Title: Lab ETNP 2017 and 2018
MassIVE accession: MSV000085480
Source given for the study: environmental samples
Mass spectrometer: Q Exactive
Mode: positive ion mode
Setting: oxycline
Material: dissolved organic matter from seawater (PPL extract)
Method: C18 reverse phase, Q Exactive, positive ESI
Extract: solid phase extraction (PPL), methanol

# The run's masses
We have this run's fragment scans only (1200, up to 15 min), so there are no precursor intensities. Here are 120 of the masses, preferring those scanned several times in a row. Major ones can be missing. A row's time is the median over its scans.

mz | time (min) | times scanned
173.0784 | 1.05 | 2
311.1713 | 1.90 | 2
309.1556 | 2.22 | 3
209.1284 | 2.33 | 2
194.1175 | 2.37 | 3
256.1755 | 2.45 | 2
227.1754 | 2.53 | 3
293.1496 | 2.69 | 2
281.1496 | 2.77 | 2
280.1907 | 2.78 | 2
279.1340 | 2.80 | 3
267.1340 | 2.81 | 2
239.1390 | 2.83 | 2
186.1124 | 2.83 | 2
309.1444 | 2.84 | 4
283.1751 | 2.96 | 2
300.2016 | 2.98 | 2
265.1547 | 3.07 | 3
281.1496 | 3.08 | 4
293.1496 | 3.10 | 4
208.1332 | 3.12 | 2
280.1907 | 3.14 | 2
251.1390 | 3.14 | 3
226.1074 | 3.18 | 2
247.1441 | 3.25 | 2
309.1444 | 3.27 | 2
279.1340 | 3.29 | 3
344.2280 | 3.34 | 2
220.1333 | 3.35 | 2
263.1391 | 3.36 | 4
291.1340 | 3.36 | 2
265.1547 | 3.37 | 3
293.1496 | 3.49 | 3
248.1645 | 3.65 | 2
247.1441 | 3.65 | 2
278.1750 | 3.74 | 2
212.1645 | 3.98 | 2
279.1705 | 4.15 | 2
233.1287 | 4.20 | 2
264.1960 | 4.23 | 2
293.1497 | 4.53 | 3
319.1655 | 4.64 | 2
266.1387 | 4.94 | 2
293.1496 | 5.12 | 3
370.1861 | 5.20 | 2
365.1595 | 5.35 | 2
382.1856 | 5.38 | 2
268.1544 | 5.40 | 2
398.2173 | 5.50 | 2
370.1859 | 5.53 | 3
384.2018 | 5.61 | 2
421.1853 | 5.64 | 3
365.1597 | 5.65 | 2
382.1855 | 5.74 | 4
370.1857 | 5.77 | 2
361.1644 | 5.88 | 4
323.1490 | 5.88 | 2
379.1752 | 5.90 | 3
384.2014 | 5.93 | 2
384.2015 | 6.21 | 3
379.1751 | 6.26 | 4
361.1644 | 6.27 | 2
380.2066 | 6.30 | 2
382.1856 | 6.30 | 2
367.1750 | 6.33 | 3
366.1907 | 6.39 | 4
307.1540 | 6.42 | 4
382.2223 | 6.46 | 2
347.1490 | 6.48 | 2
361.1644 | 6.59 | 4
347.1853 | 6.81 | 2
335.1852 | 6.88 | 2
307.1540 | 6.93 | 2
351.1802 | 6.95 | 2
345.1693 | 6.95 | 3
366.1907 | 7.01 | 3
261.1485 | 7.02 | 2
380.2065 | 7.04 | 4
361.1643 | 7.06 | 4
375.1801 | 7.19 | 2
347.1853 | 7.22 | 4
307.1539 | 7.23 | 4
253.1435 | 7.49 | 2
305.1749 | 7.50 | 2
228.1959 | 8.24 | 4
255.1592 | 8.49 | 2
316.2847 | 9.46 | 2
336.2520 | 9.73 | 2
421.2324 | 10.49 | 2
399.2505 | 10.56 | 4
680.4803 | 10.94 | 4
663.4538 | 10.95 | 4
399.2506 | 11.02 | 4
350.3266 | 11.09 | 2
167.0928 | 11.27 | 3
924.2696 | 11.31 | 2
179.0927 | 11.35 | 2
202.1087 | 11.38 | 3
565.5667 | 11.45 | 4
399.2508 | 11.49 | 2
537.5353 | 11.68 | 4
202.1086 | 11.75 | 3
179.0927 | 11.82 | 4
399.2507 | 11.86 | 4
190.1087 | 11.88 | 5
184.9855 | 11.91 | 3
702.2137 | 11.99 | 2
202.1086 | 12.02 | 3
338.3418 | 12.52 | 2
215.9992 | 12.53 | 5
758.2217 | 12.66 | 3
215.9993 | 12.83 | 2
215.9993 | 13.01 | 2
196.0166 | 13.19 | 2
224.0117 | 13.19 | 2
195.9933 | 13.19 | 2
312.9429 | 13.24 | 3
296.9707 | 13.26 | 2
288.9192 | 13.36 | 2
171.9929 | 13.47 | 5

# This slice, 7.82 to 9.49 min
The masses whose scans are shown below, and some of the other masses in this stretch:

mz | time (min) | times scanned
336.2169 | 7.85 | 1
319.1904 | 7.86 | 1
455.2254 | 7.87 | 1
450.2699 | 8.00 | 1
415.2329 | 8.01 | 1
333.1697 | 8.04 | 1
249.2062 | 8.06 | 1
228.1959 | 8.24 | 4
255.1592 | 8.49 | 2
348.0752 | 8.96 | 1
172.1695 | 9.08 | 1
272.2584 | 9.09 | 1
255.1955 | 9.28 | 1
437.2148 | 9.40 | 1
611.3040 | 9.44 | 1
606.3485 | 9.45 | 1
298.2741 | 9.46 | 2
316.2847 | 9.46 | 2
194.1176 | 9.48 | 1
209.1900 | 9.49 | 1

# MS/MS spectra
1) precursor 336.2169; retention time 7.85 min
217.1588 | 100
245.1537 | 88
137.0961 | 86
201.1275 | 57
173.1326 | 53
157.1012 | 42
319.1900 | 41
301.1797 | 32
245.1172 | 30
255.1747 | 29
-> Ion C19H30NO4+, likely [M+NH4]+ of C19H26O4; structure open. Estimated probability 0.99.
Fragment ions: 319.1900: C19H27O4+ (NH3 lost); 301.1797: C19H25O3+ (H2O + NH3 lost); 255.1747: C18H23O+; 245.1537: C16H21O2+ (C3H9NO2 lost); 217.1588: C15H21O+; 201.1275: C14H17O+; 173.1326: C13H17+; 157.1012: C12H13+; 137.0961: C9H13O+

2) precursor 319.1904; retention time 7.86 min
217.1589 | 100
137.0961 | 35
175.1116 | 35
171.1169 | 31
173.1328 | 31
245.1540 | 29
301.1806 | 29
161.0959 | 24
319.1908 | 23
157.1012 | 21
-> Appears at about the same time as scan 1, and the two masses fit one molecule, C19H26O4, as [M+NH4]+ there and [M+H]+ here. That would make the ion C19H27O4+.
Fragment ions: 319.1908: precursor; 301.1806: C19H25O3+ (H2O lost); 245.1540: C16H21O2+ (C3H6O2 lost); 217.1589: C15H21O+; 175.1116: C12H15O+; 173.1328: C13H17+; 171.1169: C13H15+; 161.0959: C11H13O+; 157.1012: C12H13+; 137.0961: C9H13O+

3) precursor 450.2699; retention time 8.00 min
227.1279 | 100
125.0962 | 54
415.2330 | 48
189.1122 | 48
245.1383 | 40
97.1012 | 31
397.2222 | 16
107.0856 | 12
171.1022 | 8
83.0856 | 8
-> Ion formula probably C21H40NO9+.
Fragment ions: 415.2330: C21H35O8+ (H2O + NH3 lost); 397.2222: C21H33O7+ (2 H2O + NH3 lost); 245.1383: C12H21O5+; 227.1279: C12H19O4+; 189.1122: C9H17O4+; 171.1022: C9H15O3+; 125.0962: C8H13O+; 107.0856: C8H11+; 97.1012: C7H13+; 83.0856: C6H11+

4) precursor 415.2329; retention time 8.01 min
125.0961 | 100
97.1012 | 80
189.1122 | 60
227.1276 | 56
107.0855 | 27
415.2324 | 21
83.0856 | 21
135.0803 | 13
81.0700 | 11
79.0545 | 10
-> Ion formula C21H35O8+; adduct and structure open. Estimated probability 0.94.
Fragment ions: 415.2324: precursor; 227.1276: C12H19O4+; 189.1122: C9H17O4+; 135.0803: C9H11O+; 125.0961: C8H13O+; 107.0855: C8H11+; 97.1012: C7H13+; 83.0856: C6H11+; 81.0700: C6H9+; 79.0545: C6H7+

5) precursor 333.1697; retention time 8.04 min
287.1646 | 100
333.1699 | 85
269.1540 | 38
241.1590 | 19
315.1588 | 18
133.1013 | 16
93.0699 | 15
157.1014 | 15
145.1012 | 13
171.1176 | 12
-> Ion formula C19H25O5+; adduct and structure open. Estimated probability 1.00.
Fragment ions: 333.1699: precursor; 315.1588: C19H23O4+ (H2O lost); 287.1646: C18H23O3+ (CH2O2 lost); 269.1540: C18H21O2+ (CH2O2 + H2O lost); 241.1590: C17H21O+ (C2H4O4 lost); 171.1176: C13H15+; 157.1014: C12H13+; 145.1012: C11H13+; 133.1013: C10H13+; 93.0699: C7H9+

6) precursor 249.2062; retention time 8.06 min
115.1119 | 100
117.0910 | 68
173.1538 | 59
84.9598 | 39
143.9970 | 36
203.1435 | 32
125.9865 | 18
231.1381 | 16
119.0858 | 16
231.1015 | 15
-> Ion C13H29O4+, likely [M+H]+ of C13H28O4; structure open. Estimated probability 0.95. Likely class: Organooxygen compounds.
Fragment ions: 173.1538: C10H21O2+ (C3H8O2 lost); 119.0858: C9H11+; 117.0910: C6H13O2+; 115.1119: C7H15O+

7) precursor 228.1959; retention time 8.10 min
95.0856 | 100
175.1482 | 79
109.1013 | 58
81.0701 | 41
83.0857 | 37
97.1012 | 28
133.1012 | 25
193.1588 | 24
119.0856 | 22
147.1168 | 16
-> Ion formula C13H26NO2+; adduct and structure open. Estimated probability 1.00. Likely class: Fatty Acyls.
Fragment ions: 193.1588: C13H21O+ (H2O + NH3 lost); 175.1482: C13H19+ (2 H2O + NH3 lost); 147.1168: C11H15+; 133.1012: C10H13+; 119.0856: C9H11+; 109.1013: C8H13+; 97.1012: C7H13+; 95.0856: C7H11+; 83.0857: C6H11+; 81.0701: C6H9+

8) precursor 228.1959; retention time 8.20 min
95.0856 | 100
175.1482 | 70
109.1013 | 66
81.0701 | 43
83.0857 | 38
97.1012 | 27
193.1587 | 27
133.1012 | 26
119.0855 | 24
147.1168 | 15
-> Ion formula C13H26NO2+; adduct and structure open. Estimated probability 1.00. Likely class: Fatty Acyls.
Fragment ions: 193.1587: C13H21O+ (H2O + NH3 lost); 175.1482: C13H19+ (2 H2O + NH3 lost); 147.1168: C11H15+; 133.1012: C10H13+; 119.0855: C9H11+; 109.1013: C8H13+; 97.1012: C7H13+; 95.0856: C7H11+; 83.0857: C6H11+; 81.0701: C6H9+

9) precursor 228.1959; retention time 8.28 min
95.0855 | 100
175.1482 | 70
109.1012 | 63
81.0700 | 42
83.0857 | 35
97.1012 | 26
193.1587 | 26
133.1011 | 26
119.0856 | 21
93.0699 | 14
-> Ion formula C13H26NO2+; adduct and structure open. Estimated probability 1.00. Likely class: Fatty Acyls.
Fragment ions: 193.1587: C13H21O+ (H2O + NH3 lost); 175.1482: C13H19+ (2 H2O + NH3 lost); 133.1011: C10H13+; 119.0856: C9H11+; 109.1012: C8H13+; 97.1012: C7H13+; 95.0855: C7H11+; 93.0699: C7H9+; 83.0857: C6H11+; 81.0700: C6H9+

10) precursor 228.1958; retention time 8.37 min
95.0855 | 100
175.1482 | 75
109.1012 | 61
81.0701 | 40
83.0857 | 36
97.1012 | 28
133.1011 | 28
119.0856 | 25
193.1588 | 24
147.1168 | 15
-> Ion formula C13H26NO2+; adduct and structure open. Estimated probability 1.00. Likely class: Fatty Acyls.
Fragment ions: 193.1588: C13H21O+ (H2O + NH3 lost); 175.1482: C13H19+ (2 H2O + NH3 lost); 147.1168: C11H15+; 133.1011: C10H13+; 119.0856: C9H11+; 109.1012: C8H13+; 97.1012: C7H13+; 95.0855: C7H11+; 83.0857: C6H11+; 81.0701: C6H9+

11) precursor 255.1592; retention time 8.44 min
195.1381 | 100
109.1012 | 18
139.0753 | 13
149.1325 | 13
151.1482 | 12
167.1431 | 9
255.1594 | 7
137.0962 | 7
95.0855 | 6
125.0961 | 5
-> Ion formula C14H23O4+; adduct and structure open. Estimated probability 0.99.
Fragment ions: 255.1594: precursor; 195.1381: C12H19O2+ (C2H4O2 lost); 167.1431: C11H19O+ (C3H4O3 lost); 151.1482: C11H19+; 149.1325: C11H17+; 139.0753: C8H11O2+; 137.0962: C9H13O+; 125.0961: C8H13O+; 109.1012: C8H13+; 95.0855: C7H11+

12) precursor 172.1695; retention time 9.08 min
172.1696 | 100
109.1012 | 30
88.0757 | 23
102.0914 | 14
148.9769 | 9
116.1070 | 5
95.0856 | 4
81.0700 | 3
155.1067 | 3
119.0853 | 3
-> Ion C10H22NO+, likely [M+H]+ of C10H21NO; structure open. Estimated probability 0.91.
Fragment ions: 172.1696: precursor; 116.1070: C6H14NO+ (C4H8 lost); 109.1012: C8H13+; 102.0914: C5H12NO+ (C5H10 lost); 95.0856: C7H11+; 88.0757: C4H10NO+ (C6H12 lost); 81.0700: C6H9+
Ranked candidates for C10H21NO [M+H]+: Decanamide, CCCCCCCCCC(N)=O, p=0.18; something else, p=0.82

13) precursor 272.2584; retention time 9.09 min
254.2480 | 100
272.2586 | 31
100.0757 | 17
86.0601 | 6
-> Ion C16H34NO2+, likely [M+H]+ of C16H33NO2; structure open. Estimated probability 0.81.
Fragment ions: 272.2586: precursor; 254.2480: C16H32NO+ (H2O lost); 100.0757: C5H10NO+; 86.0601: C4H8NO+
Ranked candidates for C16H33NO2 [M+H]+: CCCCCCCCCCCCN1CCOC(O)C1 (in silico), p=0.11; something else, p=0.89

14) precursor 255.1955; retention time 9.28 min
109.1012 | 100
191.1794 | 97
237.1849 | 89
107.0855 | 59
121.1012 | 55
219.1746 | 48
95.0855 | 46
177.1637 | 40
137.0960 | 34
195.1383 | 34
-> Ion formula C15H27O3+; adduct and structure open. Estimated probability 1.00.
Fragment ions: 237.1849: C15H25O2+ (H2O lost); 219.1746: C15H23O+ (2 H2O lost); 195.1383: C12H19O2+ (C3H8O lost); 191.1794: C14H23+ (CH2O2 + H2O lost); 177.1637: C13H21+ (C2H6O3 lost); 137.0960: C9H13O+; 121.1012: C9H13+; 109.1012: C8H13+; 107.0855: C8H11+; 95.0855: C7H11+

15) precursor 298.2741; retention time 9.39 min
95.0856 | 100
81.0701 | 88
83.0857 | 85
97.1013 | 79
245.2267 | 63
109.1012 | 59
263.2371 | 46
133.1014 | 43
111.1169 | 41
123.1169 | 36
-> Ion formula C18H36NO2+; adduct and structure open. Estimated probability 1.00. Likely class: Fatty Acyls.
Fragment ions: 263.2371: C18H31O+ (H2O + NH3 lost); 245.2267: C18H29+ (2 H2O + NH3 lost); 133.1014: C10H13+; 123.1169: C9H15+; 111.1169: C8H15+; 109.1012: C8H13+; 97.1013: C7H13+; 95.0856: C7H11+; 83.0857: C6H11+; 81.0701: C6H9+

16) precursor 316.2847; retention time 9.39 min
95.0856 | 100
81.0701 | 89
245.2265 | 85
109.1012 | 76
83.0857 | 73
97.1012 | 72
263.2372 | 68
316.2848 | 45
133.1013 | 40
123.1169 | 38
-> Ion formula C18H38NO3+; adduct and structure open. Estimated probability 1.00.
Fragment ions: 316.2848: precursor; 263.2372: C18H31O+ (2 H2O + NH3 lost); 245.2265: C18H29+; 133.1013: C10H13+; 123.1169: C9H15+; 109.1012: C8H13+; 97.1012: C7H13+; 95.0856: C7H11+; 83.0857: C6H11+; 81.0701: C6H9+

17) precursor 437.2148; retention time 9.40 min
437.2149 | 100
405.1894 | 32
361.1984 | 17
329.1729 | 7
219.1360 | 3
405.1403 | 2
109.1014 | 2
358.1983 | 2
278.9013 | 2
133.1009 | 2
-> Ion C21H34NaO8+, likely [M+Na]+ of C21H34O8; structure open. Estimated probability 0.95.
Fragment ions: 437.2149: precursor; 405.1894: C20H30NaO7+ (CH4O lost); 361.1984: C19H30NaO5+ (C2H4O3 lost); 329.1729: C18H26NaO4+; 219.1360: C12H20NaO2+; 133.1009: C10H13+; 109.1014: C8H13+

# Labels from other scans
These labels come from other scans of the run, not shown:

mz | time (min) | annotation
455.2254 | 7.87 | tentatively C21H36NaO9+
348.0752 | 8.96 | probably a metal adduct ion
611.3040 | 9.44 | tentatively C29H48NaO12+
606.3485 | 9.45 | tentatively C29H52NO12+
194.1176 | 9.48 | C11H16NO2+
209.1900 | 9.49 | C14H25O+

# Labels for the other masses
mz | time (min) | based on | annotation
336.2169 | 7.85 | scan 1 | probably C19H26O4 [M+NH4]+
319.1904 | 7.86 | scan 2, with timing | probably [M+H]+ of the molecule that gives 336.2169 (C19H26O4)
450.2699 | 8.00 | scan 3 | tentatively C21H40NO9+
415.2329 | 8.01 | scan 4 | C21H35O8+
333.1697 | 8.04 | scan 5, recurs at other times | C19H25O5+ (perhaps background, or a peak's tail)
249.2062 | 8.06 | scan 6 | probably C13H28O4 [M+H]+
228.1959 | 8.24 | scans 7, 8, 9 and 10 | C13H26NO2+
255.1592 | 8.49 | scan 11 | C14H23O4+
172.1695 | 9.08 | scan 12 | probably C10H21NO [M+H]+
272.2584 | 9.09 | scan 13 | probably C16H33NO2 [M+H]+
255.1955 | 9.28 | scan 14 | C15H27O3+
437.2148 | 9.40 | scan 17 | probably C21H34O8 [M+Na]+
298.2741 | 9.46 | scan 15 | C18H36NO2+
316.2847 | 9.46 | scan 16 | C18H38NO3+

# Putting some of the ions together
- At 7.85 min, 2 masses probably come from one molecule, C19H26O4: 336.2169 [M+NH4]+ and 319.1904 [M+H]+.